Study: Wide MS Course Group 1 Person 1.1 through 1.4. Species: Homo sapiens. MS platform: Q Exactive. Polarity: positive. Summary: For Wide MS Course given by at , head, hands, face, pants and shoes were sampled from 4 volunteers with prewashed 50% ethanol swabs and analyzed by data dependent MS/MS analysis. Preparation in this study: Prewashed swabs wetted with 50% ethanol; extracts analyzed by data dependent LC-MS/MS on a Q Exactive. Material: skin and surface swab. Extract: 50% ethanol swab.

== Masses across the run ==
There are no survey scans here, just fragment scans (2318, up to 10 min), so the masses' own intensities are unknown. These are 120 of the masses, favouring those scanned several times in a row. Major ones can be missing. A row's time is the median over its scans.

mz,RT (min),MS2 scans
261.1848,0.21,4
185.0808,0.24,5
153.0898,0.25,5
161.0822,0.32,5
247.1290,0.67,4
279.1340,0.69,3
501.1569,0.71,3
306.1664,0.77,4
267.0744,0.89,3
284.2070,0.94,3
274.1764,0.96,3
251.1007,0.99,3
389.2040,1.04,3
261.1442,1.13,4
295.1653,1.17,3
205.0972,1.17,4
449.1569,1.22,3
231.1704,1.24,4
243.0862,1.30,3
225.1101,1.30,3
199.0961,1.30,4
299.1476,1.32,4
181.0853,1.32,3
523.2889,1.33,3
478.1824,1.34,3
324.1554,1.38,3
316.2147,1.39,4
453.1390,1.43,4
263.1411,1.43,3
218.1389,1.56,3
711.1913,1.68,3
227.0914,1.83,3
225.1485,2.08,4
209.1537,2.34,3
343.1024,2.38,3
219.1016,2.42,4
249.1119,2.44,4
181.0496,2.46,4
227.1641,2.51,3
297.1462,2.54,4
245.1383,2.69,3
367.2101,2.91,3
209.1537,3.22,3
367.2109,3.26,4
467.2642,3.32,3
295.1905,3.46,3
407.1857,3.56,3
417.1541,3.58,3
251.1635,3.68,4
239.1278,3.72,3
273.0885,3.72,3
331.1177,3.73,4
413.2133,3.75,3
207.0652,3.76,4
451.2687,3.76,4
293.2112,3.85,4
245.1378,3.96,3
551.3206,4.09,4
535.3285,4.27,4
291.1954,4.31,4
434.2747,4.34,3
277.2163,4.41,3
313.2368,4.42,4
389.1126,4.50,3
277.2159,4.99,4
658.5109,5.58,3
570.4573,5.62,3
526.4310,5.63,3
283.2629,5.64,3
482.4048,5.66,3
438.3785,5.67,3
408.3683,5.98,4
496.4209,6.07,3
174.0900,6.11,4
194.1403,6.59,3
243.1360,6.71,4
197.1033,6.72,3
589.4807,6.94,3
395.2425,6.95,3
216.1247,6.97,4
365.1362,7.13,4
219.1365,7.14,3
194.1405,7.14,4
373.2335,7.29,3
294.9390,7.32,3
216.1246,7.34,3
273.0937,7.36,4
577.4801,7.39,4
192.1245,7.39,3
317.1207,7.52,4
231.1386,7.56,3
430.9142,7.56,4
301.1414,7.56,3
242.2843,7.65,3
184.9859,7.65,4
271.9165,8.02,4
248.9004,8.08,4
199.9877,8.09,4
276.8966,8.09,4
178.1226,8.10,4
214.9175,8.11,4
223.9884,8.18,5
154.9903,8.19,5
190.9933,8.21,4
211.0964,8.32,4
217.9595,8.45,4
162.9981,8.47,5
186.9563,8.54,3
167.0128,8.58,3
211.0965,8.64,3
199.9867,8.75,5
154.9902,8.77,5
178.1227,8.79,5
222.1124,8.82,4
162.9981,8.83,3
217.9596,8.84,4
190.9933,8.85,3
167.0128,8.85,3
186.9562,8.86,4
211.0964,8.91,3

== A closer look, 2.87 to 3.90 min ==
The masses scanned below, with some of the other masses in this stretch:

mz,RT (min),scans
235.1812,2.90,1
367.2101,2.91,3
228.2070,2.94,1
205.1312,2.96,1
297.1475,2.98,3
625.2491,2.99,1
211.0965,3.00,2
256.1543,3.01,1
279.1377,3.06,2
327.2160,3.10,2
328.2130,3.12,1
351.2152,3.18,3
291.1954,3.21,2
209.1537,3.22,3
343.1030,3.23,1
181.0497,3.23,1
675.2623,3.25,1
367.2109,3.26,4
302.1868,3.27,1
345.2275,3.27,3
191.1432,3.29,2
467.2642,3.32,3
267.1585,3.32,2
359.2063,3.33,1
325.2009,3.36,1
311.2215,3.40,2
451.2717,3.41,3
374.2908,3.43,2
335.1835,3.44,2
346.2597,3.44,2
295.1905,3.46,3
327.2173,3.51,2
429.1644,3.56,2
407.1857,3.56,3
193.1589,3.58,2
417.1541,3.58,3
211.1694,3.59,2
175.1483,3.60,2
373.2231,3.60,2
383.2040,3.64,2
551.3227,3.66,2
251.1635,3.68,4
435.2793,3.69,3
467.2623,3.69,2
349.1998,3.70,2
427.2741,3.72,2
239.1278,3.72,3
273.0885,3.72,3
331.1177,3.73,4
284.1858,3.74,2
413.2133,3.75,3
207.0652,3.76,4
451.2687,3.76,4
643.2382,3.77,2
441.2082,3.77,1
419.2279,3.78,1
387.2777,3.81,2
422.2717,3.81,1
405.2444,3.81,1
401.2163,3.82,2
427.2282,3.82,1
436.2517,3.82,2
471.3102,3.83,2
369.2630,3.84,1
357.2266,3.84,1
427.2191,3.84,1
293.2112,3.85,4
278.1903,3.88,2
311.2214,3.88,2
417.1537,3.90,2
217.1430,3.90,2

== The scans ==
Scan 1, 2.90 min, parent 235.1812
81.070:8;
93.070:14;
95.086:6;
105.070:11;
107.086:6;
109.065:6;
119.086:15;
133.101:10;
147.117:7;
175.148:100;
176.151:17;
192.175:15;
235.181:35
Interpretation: Ion C14H23N2O+, likely [M+H]+ of C14H22N2O; structure open.
Annotated peaks: 81.070 C6H9+ loss of C8H14N2O | 93.070 C7H9+ loss of C7H14N2O | 95.086 C7H11+ loss of C7H12N2O | 105.070 C8H9+ loss of C6H14N2O | 107.086 C8H11+ loss of C6H12N2O | 109.065 C7H9O+ loss of C7H14N2 | 119.086 C9H11+ loss of C5H12N2O | 133.101 C10H13+ loss of C4H10N2O | 147.117 C11H15+ loss of C3H8N2O | 175.148 C13H19+ loss of CH4N2O | 192.175 C13H22N+ loss of HNCO | 235.181 precursor

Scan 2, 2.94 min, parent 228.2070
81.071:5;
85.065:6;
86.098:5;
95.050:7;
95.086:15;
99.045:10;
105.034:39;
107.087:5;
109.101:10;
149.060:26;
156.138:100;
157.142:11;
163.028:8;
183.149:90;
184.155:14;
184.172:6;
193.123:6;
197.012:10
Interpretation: Best ion formula, uncertain: C12H26N3O+. This scan alone may not settle the call.
Annotated peaks: 85.065 C5H9O+ loss of C7H17N3 | 95.050 C6H7O+ | 95.086 C7H11+ loss of C5H15N3O | 105.034 C7H5O+ | 109.101 C8H13+ loss of C4H13N3O | 156.138 C9H18NO+ loss of C3H8N2 | 183.149 C10H19N2O+ loss of C2H7N

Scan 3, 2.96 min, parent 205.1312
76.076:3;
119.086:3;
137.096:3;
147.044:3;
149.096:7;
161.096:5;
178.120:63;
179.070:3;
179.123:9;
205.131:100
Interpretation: Best ion formula, uncertain: C10H18N2NaO+.
Annotated peaks: 76.076 C3H10NO+ loss of C7H8NNa | 119.086 C9H11+ | 137.096 C9H13O+ loss of CH5N2Na | 149.096 C10H13O+ | 178.120 C9H17NNaO+ loss of HCN | 205.131 precursor

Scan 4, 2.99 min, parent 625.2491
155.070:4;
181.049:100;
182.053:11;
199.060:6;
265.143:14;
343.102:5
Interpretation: Tentatively COc1cc(C(=O)OCC2OC(OC3CC4(C)COC(C)(C3)C4(O)C=CC(C)=CC(=O)O)C(O)C(O)C2O)cc(OC)c1O or a related isomer (C30H40O14, [M+H]+). Class: Tannins.
Annotated peaks: 155.070 C8H11O3+ | 181.049 C9H9O4+ | 199.060 C9H11O5+ | 265.143 C15H21O4+ | 343.102 C15H19O9+

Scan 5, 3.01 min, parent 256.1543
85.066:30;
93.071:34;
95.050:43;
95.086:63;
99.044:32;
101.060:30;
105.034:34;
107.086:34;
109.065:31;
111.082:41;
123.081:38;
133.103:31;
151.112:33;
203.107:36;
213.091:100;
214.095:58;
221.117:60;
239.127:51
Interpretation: The ion is C13H22NO4+.
Annotated peaks: 95.050 C6H7O+ loss of C7H15NO3 | 95.086 C7H11+ loss of C6H11NO4 | 99.044 C5H7O2+ loss of C8H15NO2 | 101.060 C5H9O2+ loss of C8H13NO2 | 105.034 C7H5O+ | 107.086 C8H11+ loss of C5H11NO4 | 109.065 C7H9O+ loss of C6H13NO3 | 123.081 C8H11O+ loss of C5H11NO3 | 151.112 C10H15O+ loss of C3H7NO3 | 203.107 C13H15O2+ loss of 2 H2O + NH3 | 221.117 C13H17O3+ loss of H2O + NH3 | 239.127 C13H19O4+ loss of NH3

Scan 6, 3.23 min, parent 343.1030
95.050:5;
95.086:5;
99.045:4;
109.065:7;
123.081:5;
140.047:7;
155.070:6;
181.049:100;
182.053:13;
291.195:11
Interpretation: Ion C15H19O9+, likely [M+H]+ of C15H18O9; structure open.
Annotated peaks: 95.050 C6H7O+ | 95.086 C7H11+ | 99.045 C5H7O2+ | 109.065 C7H9O+ | 123.081 C8H11O+ | 155.070 C8H11O3+ loss of C7H8O6 | 181.049 C9H9O4+ loss of C6H10O5

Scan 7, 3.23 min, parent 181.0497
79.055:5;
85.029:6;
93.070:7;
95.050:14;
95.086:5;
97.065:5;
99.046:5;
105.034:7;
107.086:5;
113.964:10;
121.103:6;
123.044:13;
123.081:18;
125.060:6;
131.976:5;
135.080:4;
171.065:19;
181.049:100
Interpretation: The ion is C9H9O4+.

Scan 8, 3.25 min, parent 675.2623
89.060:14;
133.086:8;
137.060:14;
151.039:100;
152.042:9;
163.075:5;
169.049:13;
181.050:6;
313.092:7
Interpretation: Tentatively COc1cc(CC(CO)C(CO)Cc2ccc(OC3OC(COC(=O)c4ccc(O)c(OC)c4)C(O)C(O)C3O)c(OC)c2)ccc1O or a related isomer (C34H42O14, [M+H]+). Class: Lignan glycosides.
Annotated peaks: 89.060 C4H9O2+ | 133.086 C6H13O3+ | 137.060 C8H9O2+ | 151.039 C8H7O3+ | 163.075 C10H11O2+ | 169.049 C8H9O4+ | 181.050 C9H9O4+ | 313.092 C14H17O8+
Ranked candidates for C34H42O14 [M+H]+: COc1cc(CC(CO)C(CO)Cc2ccc(OC3OC(COC(=O)c4ccc(O)c(OC)c4)C(O)C(O)C3O)c(OC)c2)ccc1O: 0.41 | not listed: 0.59

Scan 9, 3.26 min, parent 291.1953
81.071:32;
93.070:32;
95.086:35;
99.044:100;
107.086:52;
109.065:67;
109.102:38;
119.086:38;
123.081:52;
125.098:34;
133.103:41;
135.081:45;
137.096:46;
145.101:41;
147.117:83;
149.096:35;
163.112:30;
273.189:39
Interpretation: Ranked ion formulas (unconfirmed): C18H27O3+, score 0.63. Under C18H27O3+: fragments: 163.112 C11H15O+, 149.096 C10H13O+, 147.117 C11H15+, 145.101 C11H13+, 137.096 C9H13O+, 135.081 C9H11O+, 123.081 C8H11O+, 119.086 C9H11+, 109.102 C8H13+, 109.065 C7H9O+, 107.086 C8H11+, 99.044 C5H7O2+, 95.086 C7H11+, 93.070 C7H9+, 81.071 C6H9+. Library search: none. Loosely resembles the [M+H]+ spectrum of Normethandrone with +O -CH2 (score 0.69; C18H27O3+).

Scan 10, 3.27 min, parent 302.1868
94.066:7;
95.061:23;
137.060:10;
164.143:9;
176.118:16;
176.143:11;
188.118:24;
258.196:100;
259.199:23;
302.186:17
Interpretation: Precursor loses CO2 to 258.196. Ranked ion formulas (unconfirmed): C17H24N3O2+, score 0.74. If right, neutral C17H23N3O2, [M+H]+. Under C17H24N3O2+: fragment formulas: 258.196 C16H24N3+, 188.118 C11H14N3+, 176.143 C12H18N+, 176.118 C10H14N3+, 164.143 C11H18N+, 137.060 C8H9O2+, 95.061 C5H7N2+, 94.066 C6H8N+. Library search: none.

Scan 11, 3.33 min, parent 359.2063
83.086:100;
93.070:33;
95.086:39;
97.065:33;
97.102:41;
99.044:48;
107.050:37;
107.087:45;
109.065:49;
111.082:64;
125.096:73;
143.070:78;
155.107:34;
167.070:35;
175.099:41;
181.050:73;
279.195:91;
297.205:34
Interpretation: Ranked ion formulas (unconfirmed): C18H31O7+, score 0.61. Under C18H31O7+: assigned ions: 297.205 C17H29O4+, 279.195 C17H27O3+, 181.050 C9H9O4+, 167.070 C9H11O3+, 155.107 C9H15O2+, 143.070 C7H11O3+, 125.096 C8H13O+, 109.065 C7H9O+, 107.050 C7H7O+, 99.044 C5H7O2+, 97.102 C7H13+, 97.065 C6H9O+, 95.086 C7H11+, 93.070 C7H9+, 83.086 C6H11+. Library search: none.

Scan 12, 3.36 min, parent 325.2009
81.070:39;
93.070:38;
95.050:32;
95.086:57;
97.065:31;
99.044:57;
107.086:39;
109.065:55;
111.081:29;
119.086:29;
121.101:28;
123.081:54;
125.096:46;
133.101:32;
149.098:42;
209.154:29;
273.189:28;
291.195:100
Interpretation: The ion is C18H29O5+.
Annotated peaks: 81.070 C6H9+ | 93.070 C7H9+ | 95.050 C6H7O+ | 95.086 C7H11+ | 97.065 C6H9O+ | 99.044 C5H7O2+ | 107.086 C8H11+ | 109.065 C7H9O+ | 111.081 C7H11O+ | 119.086 C9H11+ | 121.101 C9H13+ | 123.081 C8H11O+ | 125.096 C8H13O+ | 133.101 C10H13+ loss of C8H16O5 | 209.154 C13H21O2+ loss of C5H8O3

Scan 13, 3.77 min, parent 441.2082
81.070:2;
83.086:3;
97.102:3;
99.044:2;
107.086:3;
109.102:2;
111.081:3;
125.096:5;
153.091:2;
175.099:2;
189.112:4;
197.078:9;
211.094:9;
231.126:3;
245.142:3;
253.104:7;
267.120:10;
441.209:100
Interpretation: Best ion formula, uncertain: C20H34NaO9+.
Annotated peaks: 81.070 C6H9+ | 83.086 C6H11+ | 97.102 C7H13+ | 99.044 C5H7O2+ | 107.086 C8H11+ | 109.102 C8H13+ | 111.081 C7H11O+ | 125.096 C8H13O+ | 153.091 C9H13O2+ | 189.112 C9H17O4+ | 197.078 C8H14NaO4+ | 211.094 C9H16NaO4+ | 253.104 C11H18NaO5+ loss of C9H16O4 | 267.120 C12H20NaO5+ loss of C8H14O4 | 441.209 precursor

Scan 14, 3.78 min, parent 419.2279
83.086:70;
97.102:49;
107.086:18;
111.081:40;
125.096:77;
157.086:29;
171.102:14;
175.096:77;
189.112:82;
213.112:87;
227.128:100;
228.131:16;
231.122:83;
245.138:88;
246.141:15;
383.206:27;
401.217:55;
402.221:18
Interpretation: Best ion formula, uncertain: C20H35O9+.
Annotated peaks: 83.086 C6H11+ | 97.102 C7H13+ | 107.086 C8H11+ | 111.081 C7H11O+ | 125.096 C8H13O+ | 157.086 C8H13O3+ | 171.102 C9H15O3+ | 175.096 C8H15O4+ | 189.112 C9H17O4+ | 213.112 C11H17O4+ | 227.128 C12H19O4+ loss of C8H16O5 | 231.122 C11H19O5+ loss of C9H16O4 | 245.138 C12H21O5+ loss of C8H14O4 | 383.206 C20H31O7+ loss of 2 H2O | 401.217 C20H33O8+ loss of H2O

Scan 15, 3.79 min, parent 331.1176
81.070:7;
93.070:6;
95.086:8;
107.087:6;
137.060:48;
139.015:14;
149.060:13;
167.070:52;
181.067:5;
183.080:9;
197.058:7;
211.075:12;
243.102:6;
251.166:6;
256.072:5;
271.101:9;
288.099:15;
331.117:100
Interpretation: Ion C18H19O6+, likely [M+H]+ of C18H18O6; structure open.
Annotated peaks: 81.070 C6H9+ | 93.070 C7H9+ | 95.086 C7H11+ | 137.060 C8H9O2+ loss of C10H10O4 | 149.060 C9H9O2+ loss of C9H10O4 | 167.070 C9H11O3+ loss of C9H8O3 | 183.080 C13H11O+ loss of C5H8O5 | 211.075 C14H11O2+ loss of C4H8O4 | 243.102 C15H15O3+ loss of C3H4O3 | 256.072 C15H12O4+• | 288.099 C16H16O5+• | 331.117 precursor

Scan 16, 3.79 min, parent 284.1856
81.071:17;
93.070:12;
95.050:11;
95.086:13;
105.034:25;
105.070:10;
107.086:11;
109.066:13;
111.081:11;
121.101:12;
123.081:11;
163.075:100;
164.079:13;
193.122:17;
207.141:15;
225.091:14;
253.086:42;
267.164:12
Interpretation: Ion C15H26NO4+, likely [M+NH4]+ of C15H22O4; structure open. Some main peaks are unassigned, so the spectrum may be mixed.

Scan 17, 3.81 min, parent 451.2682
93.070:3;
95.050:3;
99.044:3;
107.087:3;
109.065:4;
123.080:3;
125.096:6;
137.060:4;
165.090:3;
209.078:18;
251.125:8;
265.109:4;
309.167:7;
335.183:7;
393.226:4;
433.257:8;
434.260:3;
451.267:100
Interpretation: Precursor loses H2O to 433.257. By mass alone: 125.096 C8H13O+, 123.080 C8H11O+, 109.065 C7H9O+, 99.044 C5H7O2+, 95.050 C6H7O+, 93.070 C7H9+. No formula scored well. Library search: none.

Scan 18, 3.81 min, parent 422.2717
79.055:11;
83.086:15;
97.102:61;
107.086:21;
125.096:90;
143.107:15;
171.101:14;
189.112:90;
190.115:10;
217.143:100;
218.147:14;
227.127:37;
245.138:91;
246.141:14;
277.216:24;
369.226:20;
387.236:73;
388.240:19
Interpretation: Precursor loses H2O + NH3 to 387.236. By mass alone: 125.096 C8H13O+, 107.086 C8H11+, 97.102 C7H13+, 83.086 C6H11+, 79.055 C6H7+. No formula scored well. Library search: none.

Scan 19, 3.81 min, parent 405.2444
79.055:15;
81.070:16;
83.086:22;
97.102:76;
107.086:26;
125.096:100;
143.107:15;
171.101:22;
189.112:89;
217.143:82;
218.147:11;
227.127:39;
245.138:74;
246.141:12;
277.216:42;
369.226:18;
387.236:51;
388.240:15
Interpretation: By mass alone: 125.096 C8H13O+, 107.086 C8H11+, 97.102 C7H13+, 83.086 C6H11+, 81.070 C6H9+, 79.055 C6H7+. No formula scored well. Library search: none.

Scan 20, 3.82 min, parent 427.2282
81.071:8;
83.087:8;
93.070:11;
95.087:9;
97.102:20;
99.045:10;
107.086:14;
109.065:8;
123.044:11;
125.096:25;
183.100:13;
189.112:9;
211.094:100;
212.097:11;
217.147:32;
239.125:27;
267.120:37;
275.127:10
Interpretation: By mass alone: 125.096 C8H13O+, 123.044 C7H7O2+, 109.065 C7H9O+, 107.086 C8H11+, 99.045 C5H7O2+, 97.102 C7H13+, 93.070 C7H9+, 81.071 C6H9+. No formula scored well. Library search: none.

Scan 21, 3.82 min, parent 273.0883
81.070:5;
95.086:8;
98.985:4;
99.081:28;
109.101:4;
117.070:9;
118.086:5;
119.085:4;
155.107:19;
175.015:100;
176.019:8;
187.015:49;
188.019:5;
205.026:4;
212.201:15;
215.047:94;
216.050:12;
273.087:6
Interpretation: Best ion formula, uncertain: C12H18O5P+.
Annotated peaks: 81.070 C6H9+ loss of C6H9O5P | 95.086 C7H11+ loss of C5H7O5P | 98.985 H4O4P+ loss of C12H14O | 99.081 C6H11O+ loss of C6H7O4P | 109.101 C8H13+ loss of C4H5O5P | 117.070 C9H9+ loss of C3H9O5P | 119.085 C9H11+ loss of C3H7O5P | 155.107 C9H15O2+ loss of C3H3O3P | 175.015 C6H8O4P+ loss of C6H10O | 187.015 C7H8O4P+ loss of C5H10O | 205.026 C7H10O5P+ loss of C5H8 | 215.047 C9H12O4P+ loss of C3H6O | 273.087 precursor

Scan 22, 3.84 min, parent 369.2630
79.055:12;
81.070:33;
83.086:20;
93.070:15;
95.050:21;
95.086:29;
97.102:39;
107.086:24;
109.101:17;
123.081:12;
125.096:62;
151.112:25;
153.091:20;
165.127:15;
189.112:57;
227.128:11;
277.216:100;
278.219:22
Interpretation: Best ion formula, uncertain: C21H37O5+.
Annotated peaks: 79.055 C6H7+ | 81.070 C6H9+ | 83.086 C6H11+ | 93.070 C7H9+ | 95.050 C6H7O+ | 95.086 C7H11+ | 97.102 C7H13+ | 107.086 C8H11+ | 109.101 C8H13+ | 123.081 C8H11O+ | 125.096 C8H13O+ | 151.112 C10H15O+ | 153.091 C9H13O2+ | 165.127 C11H17O+ | 189.112 C9H17O4+ loss of C12H20O | 227.128 C12H19O4+ loss of C9H18O | 277.216 C18H29O2+ loss of C3H8O3

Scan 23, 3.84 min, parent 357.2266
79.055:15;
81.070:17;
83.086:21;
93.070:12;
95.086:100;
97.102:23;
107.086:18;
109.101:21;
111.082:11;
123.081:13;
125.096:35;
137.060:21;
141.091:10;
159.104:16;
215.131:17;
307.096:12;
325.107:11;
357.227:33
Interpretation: Ion C19H33O6+, likely [M+H]+ of C19H32O6; structure open.
Annotated peaks: 79.055 C6H7+ | 81.070 C6H9+ | 83.086 C6H11+ | 93.070 C7H9+ | 95.086 C7H11+ | 97.102 C7H13+ | 107.086 C8H11+ | 109.101 C8H13+ | 123.081 C8H11O+ | 125.096 C8H13O+ | 137.060 C8H9O2+ | 141.091 C8H13O2+ | 357.227 precursor

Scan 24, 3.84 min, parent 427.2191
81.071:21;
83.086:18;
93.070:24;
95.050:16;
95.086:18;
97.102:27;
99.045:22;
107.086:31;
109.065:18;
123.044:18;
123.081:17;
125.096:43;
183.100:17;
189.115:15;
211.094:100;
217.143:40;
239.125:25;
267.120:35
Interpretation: By mass alone: 125.096 C8H13O+, 123.081 C8H11O+, 123.044 C7H7O2+, 109.065 C7H9O+, 107.086 C8H11+, 99.045 C5H7O2+, 97.102 C7H13+, 95.086 C7H11+, 95.050 C6H7O+, 93.070 C7H9+, 83.086 C6H11+. No formula scored well. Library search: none.

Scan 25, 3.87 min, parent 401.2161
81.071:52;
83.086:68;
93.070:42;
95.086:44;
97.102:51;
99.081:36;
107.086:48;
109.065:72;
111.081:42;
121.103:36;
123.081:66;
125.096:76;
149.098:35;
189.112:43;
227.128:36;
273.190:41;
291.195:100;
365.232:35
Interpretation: Ion C20H33O8+, likely [M+H]+ of C20H32O8; structure open.
Annotated peaks: 83.086 C6H11+ | 93.070 C7H9+ | 95.086 C7H11+ | 97.102 C7H13+ | 99.081 C6H11O+ | 107.086 C8H11+ | 109.065 C7H9O+ | 111.081 C7H11O+ | 123.081 C8H11O+ | 125.096 C8H13O+ | 189.112 C9H17O4+ | 227.128 C12H19O4+ loss of C8H14O4 | 291.195 C18H27O3+ loss of C2H6O5

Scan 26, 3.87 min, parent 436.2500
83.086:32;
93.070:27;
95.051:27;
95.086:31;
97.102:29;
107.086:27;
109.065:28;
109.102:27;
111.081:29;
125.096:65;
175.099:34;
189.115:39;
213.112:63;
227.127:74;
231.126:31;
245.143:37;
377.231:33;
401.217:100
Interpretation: By mass alone: 125.096 C8H13O+, 111.081 C7H11O+, 109.102 C8H13+, 109.065 C7H9O+, 107.086 C8H11+, 97.102 C7H13+, 95.086 C7H11+, 93.070 C7H9+, 83.086 C6H11+. No formula scored well. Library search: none.

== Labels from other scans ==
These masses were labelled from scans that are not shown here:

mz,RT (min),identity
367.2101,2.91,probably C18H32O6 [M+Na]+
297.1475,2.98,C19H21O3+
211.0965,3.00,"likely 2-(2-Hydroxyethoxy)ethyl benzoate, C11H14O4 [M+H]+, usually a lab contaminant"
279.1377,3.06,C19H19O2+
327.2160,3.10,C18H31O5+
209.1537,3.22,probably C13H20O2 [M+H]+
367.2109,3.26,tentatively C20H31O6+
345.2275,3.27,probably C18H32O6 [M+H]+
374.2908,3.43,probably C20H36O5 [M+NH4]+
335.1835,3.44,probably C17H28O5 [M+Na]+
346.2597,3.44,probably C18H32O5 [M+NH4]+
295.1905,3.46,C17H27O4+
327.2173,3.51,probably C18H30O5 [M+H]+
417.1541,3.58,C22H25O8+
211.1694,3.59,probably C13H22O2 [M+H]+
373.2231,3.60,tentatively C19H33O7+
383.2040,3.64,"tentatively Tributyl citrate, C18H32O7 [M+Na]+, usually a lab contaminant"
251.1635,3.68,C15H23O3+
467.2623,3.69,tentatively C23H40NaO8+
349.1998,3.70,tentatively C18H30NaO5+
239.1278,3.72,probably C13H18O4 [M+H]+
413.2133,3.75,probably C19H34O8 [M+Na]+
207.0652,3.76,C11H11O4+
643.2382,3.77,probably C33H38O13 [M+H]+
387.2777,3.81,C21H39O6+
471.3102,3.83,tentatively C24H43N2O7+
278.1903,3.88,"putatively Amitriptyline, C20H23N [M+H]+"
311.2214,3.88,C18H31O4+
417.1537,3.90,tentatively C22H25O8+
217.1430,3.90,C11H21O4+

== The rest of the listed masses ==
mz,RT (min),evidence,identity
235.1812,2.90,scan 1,probably C14H22N2O [M+H]+
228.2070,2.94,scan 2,tentatively C12H26N3O+
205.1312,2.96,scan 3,tentatively C10H18N2NaO+
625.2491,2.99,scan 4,"tentatively COc1cc(C(=O)OCC2OC(OC3CC4(C)COC(C)(C3)C4(O)C=CC(C)=CC(=O)O)C(O)C(O)C2O)cc(OC)c1O or an isomer, C30H40O14 [M+H]+"
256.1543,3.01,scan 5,C13H22NO4+
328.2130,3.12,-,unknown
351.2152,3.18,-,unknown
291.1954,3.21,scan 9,unknown
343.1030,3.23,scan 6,probably C15H18O9 [M+H]+
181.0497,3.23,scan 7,probably C9H9O4+
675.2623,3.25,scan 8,"tentatively COc1cc(CC(CO)C(CO)Cc2ccc(OC3OC(COC(=O)c4ccc(O)c(OC)c4)C(O)C(O)C3O)c(OC)c2)ccc1O or an isomer, C34H42O14 [M+H]+"
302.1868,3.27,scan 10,unknown
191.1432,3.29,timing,probably [M+H-H2O]+ of the molecule that gives 209.1537 (C13H20O2)
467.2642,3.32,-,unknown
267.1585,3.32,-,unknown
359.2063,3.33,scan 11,unknown
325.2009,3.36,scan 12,C18H29O5+
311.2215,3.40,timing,probably [M+H-H2O]+ of the molecule that gives 346.2597 (C18H32O5)
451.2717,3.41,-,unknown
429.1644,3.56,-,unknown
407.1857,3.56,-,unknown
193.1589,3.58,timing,probably [M+H-H2O]+ of the molecule that gives 211.1694 (C13H22O2)
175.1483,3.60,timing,probably [M+H-2H2O]+ of the molecule that gives 211.1694 (C13H22O2)
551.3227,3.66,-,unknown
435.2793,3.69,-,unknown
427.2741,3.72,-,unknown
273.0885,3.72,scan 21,tentatively C12H18O5P+
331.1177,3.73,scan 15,probably C18H18O6 [M+H]+
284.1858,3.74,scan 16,probably C15H22O4 [M+NH4]+ (the spectrum may be mixed)
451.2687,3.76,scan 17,unknown
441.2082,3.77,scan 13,tentatively C20H34NaO9+
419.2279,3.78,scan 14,tentatively C20H35O9+
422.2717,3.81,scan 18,unknown
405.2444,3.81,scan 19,unknown
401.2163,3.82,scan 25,probably C20H32O8 [M+H]+
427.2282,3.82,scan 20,unknown
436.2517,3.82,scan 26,unknown
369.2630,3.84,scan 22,tentatively C21H37O5+
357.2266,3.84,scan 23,probably C19H32O6 [M+H]+
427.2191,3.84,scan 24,unknown
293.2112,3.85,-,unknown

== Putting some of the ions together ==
- At 3.22 min, 2 masses probably come from one molecule, C13H20O2: 209.1537 [M+H]+ and 191.1432 [M+H-H2O]+.
- At 3.44 min, 2 masses probably come from one molecule, C18H32O5: 346.2597 [M+NH4]+ and 311.2215 [M+H-H2O]+.
- At 3.59 min, 3 masses probably come from one molecule, C13H22O2: 211.1694 [M+H]+, 193.1589 [M+H-H2O]+ and 175.1483 [M+H-2H2O]+.